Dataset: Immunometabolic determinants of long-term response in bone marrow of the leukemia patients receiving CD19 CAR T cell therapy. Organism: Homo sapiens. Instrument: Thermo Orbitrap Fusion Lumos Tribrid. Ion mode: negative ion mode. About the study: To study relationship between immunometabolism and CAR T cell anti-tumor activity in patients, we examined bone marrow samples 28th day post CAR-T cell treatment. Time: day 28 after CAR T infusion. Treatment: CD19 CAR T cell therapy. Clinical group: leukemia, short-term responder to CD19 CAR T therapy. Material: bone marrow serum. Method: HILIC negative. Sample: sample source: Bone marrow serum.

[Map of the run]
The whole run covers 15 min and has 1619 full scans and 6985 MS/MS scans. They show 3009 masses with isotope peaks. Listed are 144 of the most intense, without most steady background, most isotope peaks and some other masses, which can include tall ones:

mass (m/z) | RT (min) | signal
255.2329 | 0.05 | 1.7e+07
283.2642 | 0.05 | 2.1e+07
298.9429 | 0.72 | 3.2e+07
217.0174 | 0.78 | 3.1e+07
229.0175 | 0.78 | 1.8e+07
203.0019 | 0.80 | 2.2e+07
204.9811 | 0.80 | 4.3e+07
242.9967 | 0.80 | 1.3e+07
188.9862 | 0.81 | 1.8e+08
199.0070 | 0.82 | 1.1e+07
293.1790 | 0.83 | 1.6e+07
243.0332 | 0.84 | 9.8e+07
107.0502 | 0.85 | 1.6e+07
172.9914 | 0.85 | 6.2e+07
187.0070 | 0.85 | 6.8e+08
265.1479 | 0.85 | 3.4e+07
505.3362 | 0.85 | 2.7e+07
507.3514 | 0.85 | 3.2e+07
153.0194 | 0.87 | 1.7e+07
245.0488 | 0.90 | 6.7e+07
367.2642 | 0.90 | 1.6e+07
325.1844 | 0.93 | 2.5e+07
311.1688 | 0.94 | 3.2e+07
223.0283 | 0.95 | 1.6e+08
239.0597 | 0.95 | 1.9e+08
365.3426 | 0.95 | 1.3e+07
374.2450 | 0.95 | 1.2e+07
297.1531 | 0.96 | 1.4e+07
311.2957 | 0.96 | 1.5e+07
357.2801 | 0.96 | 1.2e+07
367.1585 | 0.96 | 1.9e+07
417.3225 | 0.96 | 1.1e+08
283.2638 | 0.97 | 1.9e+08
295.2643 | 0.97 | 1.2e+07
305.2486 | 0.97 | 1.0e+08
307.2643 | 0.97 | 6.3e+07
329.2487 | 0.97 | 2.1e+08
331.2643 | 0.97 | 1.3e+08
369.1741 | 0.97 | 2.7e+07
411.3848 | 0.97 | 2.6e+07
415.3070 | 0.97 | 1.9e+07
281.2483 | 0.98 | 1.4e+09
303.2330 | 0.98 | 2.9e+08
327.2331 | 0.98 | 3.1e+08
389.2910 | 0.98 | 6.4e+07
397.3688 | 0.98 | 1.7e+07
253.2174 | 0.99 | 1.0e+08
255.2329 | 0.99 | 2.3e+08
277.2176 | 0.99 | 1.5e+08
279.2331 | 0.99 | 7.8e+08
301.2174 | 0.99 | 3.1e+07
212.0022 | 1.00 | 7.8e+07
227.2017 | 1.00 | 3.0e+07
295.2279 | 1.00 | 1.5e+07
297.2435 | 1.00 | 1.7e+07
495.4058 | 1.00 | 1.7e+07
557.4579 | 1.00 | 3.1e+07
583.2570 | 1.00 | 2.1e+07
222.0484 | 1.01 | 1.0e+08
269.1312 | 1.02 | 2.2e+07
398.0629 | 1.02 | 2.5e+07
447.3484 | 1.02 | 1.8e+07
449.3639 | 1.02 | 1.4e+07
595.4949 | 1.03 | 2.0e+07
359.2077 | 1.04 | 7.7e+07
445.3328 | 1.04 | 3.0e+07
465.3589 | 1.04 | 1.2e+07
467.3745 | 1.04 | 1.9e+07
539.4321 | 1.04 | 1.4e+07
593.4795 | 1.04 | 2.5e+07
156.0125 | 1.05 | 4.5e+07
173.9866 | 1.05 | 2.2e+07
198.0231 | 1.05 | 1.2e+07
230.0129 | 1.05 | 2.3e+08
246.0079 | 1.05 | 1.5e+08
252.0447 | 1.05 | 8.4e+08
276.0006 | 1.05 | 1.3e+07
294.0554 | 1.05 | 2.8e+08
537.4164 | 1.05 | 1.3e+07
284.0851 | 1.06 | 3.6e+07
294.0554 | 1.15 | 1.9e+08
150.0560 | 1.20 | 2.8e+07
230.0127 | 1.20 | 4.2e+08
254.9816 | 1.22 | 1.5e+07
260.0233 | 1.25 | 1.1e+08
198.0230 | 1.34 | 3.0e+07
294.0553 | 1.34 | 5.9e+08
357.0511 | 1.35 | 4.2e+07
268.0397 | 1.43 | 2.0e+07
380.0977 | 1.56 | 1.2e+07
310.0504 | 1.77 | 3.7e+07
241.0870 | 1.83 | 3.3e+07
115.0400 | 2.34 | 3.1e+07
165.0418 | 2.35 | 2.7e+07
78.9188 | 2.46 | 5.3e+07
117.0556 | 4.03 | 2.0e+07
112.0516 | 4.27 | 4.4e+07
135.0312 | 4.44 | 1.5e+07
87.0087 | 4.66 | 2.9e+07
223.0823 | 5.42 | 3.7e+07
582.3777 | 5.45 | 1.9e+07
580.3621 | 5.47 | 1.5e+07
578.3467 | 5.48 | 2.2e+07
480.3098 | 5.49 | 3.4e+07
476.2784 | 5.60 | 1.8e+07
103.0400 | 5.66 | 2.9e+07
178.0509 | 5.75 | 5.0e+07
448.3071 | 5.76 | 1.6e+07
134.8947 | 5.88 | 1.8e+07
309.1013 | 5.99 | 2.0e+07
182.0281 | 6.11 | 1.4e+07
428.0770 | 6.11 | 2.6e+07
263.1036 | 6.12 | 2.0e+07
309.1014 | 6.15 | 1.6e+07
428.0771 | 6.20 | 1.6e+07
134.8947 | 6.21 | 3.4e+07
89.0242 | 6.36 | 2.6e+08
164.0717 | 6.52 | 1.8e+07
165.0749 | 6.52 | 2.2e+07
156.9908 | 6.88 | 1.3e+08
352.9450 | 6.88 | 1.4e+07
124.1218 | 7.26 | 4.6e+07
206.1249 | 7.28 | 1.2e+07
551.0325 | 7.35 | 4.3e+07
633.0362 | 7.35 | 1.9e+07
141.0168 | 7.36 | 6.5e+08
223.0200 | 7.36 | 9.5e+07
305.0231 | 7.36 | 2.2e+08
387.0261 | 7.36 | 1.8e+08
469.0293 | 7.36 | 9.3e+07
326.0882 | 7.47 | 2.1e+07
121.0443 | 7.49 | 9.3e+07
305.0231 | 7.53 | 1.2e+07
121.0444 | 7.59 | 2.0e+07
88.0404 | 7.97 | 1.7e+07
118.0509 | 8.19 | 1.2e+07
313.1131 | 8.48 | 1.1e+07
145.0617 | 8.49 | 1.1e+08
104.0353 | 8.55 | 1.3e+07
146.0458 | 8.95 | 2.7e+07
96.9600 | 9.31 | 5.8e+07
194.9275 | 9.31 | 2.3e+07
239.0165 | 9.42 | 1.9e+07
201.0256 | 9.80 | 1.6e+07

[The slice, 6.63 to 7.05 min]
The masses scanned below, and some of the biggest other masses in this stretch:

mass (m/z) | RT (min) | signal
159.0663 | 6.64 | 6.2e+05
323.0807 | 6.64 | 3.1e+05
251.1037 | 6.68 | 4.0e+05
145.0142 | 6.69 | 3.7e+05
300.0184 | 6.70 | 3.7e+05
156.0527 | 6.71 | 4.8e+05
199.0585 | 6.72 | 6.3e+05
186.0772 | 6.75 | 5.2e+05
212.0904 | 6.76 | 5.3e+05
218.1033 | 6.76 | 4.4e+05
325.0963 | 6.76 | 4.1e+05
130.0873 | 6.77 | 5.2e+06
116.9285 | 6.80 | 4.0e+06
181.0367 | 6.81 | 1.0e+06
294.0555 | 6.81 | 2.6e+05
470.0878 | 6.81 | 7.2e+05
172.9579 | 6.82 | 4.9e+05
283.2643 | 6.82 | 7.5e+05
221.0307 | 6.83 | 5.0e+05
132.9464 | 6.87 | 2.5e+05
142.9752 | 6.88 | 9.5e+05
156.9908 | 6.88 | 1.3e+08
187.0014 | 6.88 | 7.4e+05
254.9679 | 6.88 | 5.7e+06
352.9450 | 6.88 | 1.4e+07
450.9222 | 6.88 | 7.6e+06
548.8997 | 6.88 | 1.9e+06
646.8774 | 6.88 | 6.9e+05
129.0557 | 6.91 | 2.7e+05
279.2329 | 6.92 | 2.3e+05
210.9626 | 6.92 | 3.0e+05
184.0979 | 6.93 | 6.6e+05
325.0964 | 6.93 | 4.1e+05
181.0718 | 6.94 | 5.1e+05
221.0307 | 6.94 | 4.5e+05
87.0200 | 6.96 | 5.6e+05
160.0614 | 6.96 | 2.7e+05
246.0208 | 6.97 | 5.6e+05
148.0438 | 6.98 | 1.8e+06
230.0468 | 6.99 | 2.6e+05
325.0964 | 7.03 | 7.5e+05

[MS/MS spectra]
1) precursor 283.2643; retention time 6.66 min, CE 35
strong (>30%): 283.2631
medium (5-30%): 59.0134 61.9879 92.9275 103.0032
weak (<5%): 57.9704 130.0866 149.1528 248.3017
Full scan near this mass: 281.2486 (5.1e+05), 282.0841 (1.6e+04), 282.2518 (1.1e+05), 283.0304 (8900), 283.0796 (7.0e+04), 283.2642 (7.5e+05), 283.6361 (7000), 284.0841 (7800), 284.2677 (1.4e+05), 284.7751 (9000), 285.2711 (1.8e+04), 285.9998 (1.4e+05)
Ion formula probably C18H35O2-.

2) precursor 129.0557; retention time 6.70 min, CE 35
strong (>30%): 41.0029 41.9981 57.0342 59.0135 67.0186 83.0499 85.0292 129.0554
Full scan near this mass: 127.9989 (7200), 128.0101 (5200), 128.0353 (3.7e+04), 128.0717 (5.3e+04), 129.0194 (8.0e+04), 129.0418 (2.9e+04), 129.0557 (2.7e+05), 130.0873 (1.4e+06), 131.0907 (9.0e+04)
Composition C6H9O3-; not identified further. Confidence 1.00.
Peak formulas, by exact mass: 41.0029 C2HO- (loss of C4H8O2); 57.0342 C3H5O- (loss of C3H4O2); 59.0135 C2H3O2- (loss of C4H6O); 67.0186 C4H3O- (loss of C2H6O2); 83.0499 C5H7O- (loss of CH2O2); 85.0292 C4H5O2- (loss of C2H4O); 129.0554 C6H9O3- (precursor)

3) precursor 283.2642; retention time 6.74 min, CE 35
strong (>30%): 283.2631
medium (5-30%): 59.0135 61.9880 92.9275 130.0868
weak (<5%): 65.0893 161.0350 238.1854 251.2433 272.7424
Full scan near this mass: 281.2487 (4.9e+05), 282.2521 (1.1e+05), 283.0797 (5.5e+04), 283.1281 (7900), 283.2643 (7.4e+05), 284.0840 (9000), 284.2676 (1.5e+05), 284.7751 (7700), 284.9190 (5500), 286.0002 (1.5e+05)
Composition C18H35O2-; not identified further.

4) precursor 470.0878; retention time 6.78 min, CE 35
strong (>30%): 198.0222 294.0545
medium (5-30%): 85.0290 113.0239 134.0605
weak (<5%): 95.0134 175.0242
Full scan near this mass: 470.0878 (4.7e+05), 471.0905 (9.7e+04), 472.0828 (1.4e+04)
Ion C18H20N3O10S-, likely [M-H]- of C18H21N3O10S; structure open. Confidence 0.99.
Chance of each structure for C18H21N3O10S [M-H]-: CC(=O)Nc1ccc(S(=O)(=O)N(c2cc(C)on2)C2OC(C(=O)O)C(O)C(O)C2O)cc1 (in silico): 12%; something else: 88%
Peak formulas, by exact mass: 85.0290 C4H5O2-; 113.0239 C5H5O3-; 134.0605 C8H8NO-; 198.0222 C8H8NO3S-; 294.0545 C12H12N3O4S-

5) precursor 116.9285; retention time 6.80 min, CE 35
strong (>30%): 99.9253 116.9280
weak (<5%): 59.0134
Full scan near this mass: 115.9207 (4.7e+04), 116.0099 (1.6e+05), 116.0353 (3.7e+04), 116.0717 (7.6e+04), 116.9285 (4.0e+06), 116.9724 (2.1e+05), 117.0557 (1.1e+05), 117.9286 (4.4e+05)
Reads as inorganic or metal-containing ion. This scan alone may not settle the call. Confidence 0.78.

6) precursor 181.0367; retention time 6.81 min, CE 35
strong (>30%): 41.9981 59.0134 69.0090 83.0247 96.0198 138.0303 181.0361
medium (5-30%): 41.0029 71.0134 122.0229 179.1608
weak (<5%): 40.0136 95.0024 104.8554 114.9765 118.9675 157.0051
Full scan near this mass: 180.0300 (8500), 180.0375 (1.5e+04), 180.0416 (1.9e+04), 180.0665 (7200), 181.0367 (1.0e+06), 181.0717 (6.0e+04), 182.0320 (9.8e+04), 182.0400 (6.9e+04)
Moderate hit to 1-methyluric acid, Cn1c(=O)[nH]c2[nH]c(=O)[nH]c2c1=O; C6H6N4O3 as [M-H]-. The formula is firmer than the structure.
Peak formulas, by exact mass: 41.9981 CNO-; 69.0090 C2HN2O-; 83.0247 C3H3N2O- (loss of C3H2N2O2); 96.0198 C3H2N3O- (loss of C3H3NO2); 138.0303 C5H4N3O2- (loss of HNCO); 181.0361 C6H5N4O3- (precursor)

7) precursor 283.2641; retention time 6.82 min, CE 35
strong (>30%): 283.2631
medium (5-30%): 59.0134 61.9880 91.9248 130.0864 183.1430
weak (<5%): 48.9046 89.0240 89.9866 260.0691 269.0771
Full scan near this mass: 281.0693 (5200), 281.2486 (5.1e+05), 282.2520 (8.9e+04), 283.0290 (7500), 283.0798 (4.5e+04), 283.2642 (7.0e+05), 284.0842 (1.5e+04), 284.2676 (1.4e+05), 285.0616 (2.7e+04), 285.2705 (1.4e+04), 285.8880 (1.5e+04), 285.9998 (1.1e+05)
Ion formula probably C18H35O2-.

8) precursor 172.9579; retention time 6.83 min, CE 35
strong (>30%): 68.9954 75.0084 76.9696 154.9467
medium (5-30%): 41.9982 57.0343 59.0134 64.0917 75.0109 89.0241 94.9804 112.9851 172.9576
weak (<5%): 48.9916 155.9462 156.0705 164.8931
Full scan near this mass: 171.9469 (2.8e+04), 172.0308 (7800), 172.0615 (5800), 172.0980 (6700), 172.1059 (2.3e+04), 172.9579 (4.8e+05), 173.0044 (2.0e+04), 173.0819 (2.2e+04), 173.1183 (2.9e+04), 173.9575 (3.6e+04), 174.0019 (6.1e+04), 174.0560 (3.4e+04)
Ion formula probably C2H5O5S2-. Confidence 0.72.
Peak formulas, by exact mass: 59.0134 C2H3O2-; 75.0084 C2H3O3- (loss of H2O2S2); 76.9696 CHO2S- (loss of CH4O3S); 94.9804 CH3O3S- (loss of CH2O2S); 154.9467 C2H3O4S2- (loss of H2O); 172.9576 C2H5O5S2- (precursor)

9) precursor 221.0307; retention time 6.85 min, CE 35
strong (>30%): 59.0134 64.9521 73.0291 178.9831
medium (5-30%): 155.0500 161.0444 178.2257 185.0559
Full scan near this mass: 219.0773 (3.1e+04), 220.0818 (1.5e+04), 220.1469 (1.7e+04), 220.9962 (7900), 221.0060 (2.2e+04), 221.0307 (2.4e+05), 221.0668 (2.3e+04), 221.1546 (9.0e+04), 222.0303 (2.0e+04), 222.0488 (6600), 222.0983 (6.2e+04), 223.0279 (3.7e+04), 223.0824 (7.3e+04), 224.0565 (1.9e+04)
Mass differences fit C3H6 to 178.9831. Small ions: 161.0444 C6H9O5-, 73.0291 C3H5O2-, 59.0134 C2H3O2-. Ranked ion formulas (unconfirmed): C8H13O3S2-, score 0.30. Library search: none.

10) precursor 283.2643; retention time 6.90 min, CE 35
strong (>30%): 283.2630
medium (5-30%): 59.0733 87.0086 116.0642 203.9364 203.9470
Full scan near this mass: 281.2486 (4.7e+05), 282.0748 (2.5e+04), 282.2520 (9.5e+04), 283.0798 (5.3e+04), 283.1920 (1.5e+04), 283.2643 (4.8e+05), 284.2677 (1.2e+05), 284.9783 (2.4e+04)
Ion formula probably C18H35O2-.

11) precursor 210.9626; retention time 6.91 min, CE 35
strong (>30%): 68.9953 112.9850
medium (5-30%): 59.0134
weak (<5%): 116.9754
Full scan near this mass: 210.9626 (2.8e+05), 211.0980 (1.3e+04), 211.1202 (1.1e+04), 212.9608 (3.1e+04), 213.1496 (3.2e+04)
Mass differences fit H3PO4 to 112.9850. Small ions: 59.0134 C2H3O2-. Formula: undetermined. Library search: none.

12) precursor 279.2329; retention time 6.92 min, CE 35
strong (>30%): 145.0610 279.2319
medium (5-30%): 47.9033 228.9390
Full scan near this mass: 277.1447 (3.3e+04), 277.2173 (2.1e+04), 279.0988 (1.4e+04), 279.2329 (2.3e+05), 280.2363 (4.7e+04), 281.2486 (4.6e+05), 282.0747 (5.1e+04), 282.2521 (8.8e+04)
Composition C18H31O2-; not identified further.

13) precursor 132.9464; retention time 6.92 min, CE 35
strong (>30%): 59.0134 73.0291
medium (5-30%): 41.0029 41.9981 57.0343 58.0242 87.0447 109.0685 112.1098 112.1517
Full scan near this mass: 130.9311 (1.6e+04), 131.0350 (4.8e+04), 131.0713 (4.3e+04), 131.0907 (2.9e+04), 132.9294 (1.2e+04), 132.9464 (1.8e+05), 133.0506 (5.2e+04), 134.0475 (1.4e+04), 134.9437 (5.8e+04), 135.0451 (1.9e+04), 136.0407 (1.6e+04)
Formula: undetermined. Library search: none.

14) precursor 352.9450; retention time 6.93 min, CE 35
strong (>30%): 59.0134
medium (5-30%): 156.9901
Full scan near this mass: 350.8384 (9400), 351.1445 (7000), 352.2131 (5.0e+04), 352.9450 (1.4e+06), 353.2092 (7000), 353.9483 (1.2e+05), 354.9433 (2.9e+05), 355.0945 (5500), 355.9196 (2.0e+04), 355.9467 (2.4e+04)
Likely salt cluster ion: C6H12O10PK2-. Confidence 0.96.

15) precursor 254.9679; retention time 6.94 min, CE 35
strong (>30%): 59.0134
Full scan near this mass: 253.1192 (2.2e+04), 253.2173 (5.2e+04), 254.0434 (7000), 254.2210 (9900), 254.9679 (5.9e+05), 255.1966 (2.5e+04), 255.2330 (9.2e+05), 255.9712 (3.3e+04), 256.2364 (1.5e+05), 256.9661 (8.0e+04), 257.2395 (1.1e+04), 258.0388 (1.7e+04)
Likely salt cluster ion: C6H9O6K2-. Confidence 0.97. The spectrum may be mixed.

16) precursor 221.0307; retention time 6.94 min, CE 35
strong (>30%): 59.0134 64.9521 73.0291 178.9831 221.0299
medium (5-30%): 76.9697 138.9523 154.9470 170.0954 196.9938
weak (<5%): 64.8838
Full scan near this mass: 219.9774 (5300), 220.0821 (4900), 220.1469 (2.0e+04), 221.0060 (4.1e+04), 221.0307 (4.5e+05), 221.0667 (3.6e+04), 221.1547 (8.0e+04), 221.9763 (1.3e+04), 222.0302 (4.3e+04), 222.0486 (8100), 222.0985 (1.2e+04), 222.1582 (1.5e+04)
Mass differences fit C3H6 to 178.9831. Small ions: 73.0291 C3H5O2-, 59.0134 C2H3O2-. Ranked ion formulas (unconfirmed): C8H13O3S2-, score 0.43. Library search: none.

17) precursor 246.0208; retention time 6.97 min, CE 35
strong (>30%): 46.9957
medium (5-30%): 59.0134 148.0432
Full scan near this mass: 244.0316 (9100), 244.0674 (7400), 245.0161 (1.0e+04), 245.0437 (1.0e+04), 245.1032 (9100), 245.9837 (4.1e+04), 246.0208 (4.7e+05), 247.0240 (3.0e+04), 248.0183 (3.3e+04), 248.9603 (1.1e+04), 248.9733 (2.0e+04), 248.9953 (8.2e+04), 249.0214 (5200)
Mass differences fit H3PO4 to 148.0432. Ranked ion formulas (unconfirmed): C5H13NO6PS-, score 0.77. If right, neutral C5H14NO6PS, [M-H]-. Assuming C5H13NO6PS-: peaks explained: 148.0432 C5H10NO2S-, 59.0134 C2H3O2-, 46.9957 CH3S-. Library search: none.

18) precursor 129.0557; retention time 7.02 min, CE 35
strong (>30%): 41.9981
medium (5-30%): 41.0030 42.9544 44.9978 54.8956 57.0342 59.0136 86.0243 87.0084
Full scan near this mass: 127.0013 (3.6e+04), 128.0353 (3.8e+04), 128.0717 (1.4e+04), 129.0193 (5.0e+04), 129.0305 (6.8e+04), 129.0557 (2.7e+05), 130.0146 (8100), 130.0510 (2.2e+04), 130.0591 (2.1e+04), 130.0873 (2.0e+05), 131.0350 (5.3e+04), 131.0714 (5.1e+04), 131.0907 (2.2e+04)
Composition C6H9O3-; not identified further. Much of the strong signal is not assigned to this ion.

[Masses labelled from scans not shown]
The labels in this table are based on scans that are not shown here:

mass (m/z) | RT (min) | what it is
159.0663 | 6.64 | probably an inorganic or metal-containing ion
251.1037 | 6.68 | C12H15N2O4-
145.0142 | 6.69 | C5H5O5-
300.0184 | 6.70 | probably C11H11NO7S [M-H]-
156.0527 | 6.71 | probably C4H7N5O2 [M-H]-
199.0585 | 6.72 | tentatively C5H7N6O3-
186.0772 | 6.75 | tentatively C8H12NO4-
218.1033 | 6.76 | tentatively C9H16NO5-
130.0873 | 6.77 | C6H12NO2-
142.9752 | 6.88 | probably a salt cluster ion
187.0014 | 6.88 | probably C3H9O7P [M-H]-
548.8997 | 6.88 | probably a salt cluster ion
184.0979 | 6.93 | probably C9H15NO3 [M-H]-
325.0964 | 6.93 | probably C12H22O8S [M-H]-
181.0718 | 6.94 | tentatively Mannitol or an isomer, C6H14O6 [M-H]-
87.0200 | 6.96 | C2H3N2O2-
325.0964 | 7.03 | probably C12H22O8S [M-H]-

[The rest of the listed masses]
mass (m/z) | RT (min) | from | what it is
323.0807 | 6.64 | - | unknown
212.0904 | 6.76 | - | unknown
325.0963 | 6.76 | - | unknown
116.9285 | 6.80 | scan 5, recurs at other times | probably an inorganic or metal-containing ion (perhaps background, or a peak's tail)
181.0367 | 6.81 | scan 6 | tentatively 1-methyluric acid or an isomer, C6H6N4O3 [M-H]-
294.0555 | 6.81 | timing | probably an in-source fragment of the molecule that gives 470.0878 (C18H21N3O10S)
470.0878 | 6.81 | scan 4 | probably C18H21N3O10S [M-H]-
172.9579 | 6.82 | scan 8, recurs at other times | tentatively C2H5O5S2- (perhaps background, or a peak's tail)
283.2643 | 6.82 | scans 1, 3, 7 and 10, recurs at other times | tentatively C18H35O2- (perhaps background, or a peak's tail)
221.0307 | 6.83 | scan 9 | unknown
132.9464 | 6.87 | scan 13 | unknown
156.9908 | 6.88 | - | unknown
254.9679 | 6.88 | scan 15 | probably a salt cluster ion
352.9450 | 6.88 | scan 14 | probably a salt cluster ion
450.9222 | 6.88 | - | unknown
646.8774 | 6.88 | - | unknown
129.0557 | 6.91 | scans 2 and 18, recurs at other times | C6H9O3- (perhaps background, or a peak's tail)
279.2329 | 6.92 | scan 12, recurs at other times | probably C18H31O2- (perhaps background, or a peak's tail)
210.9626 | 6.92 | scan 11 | unknown
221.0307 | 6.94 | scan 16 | unknown
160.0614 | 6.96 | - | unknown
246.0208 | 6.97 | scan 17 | unknown
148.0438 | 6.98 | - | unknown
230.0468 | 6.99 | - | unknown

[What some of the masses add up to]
- At 6.81 min, 2 masses probably come from one molecule, C18H21N3O10S: 470.0878 [M-H]- and 294.0555 fragment.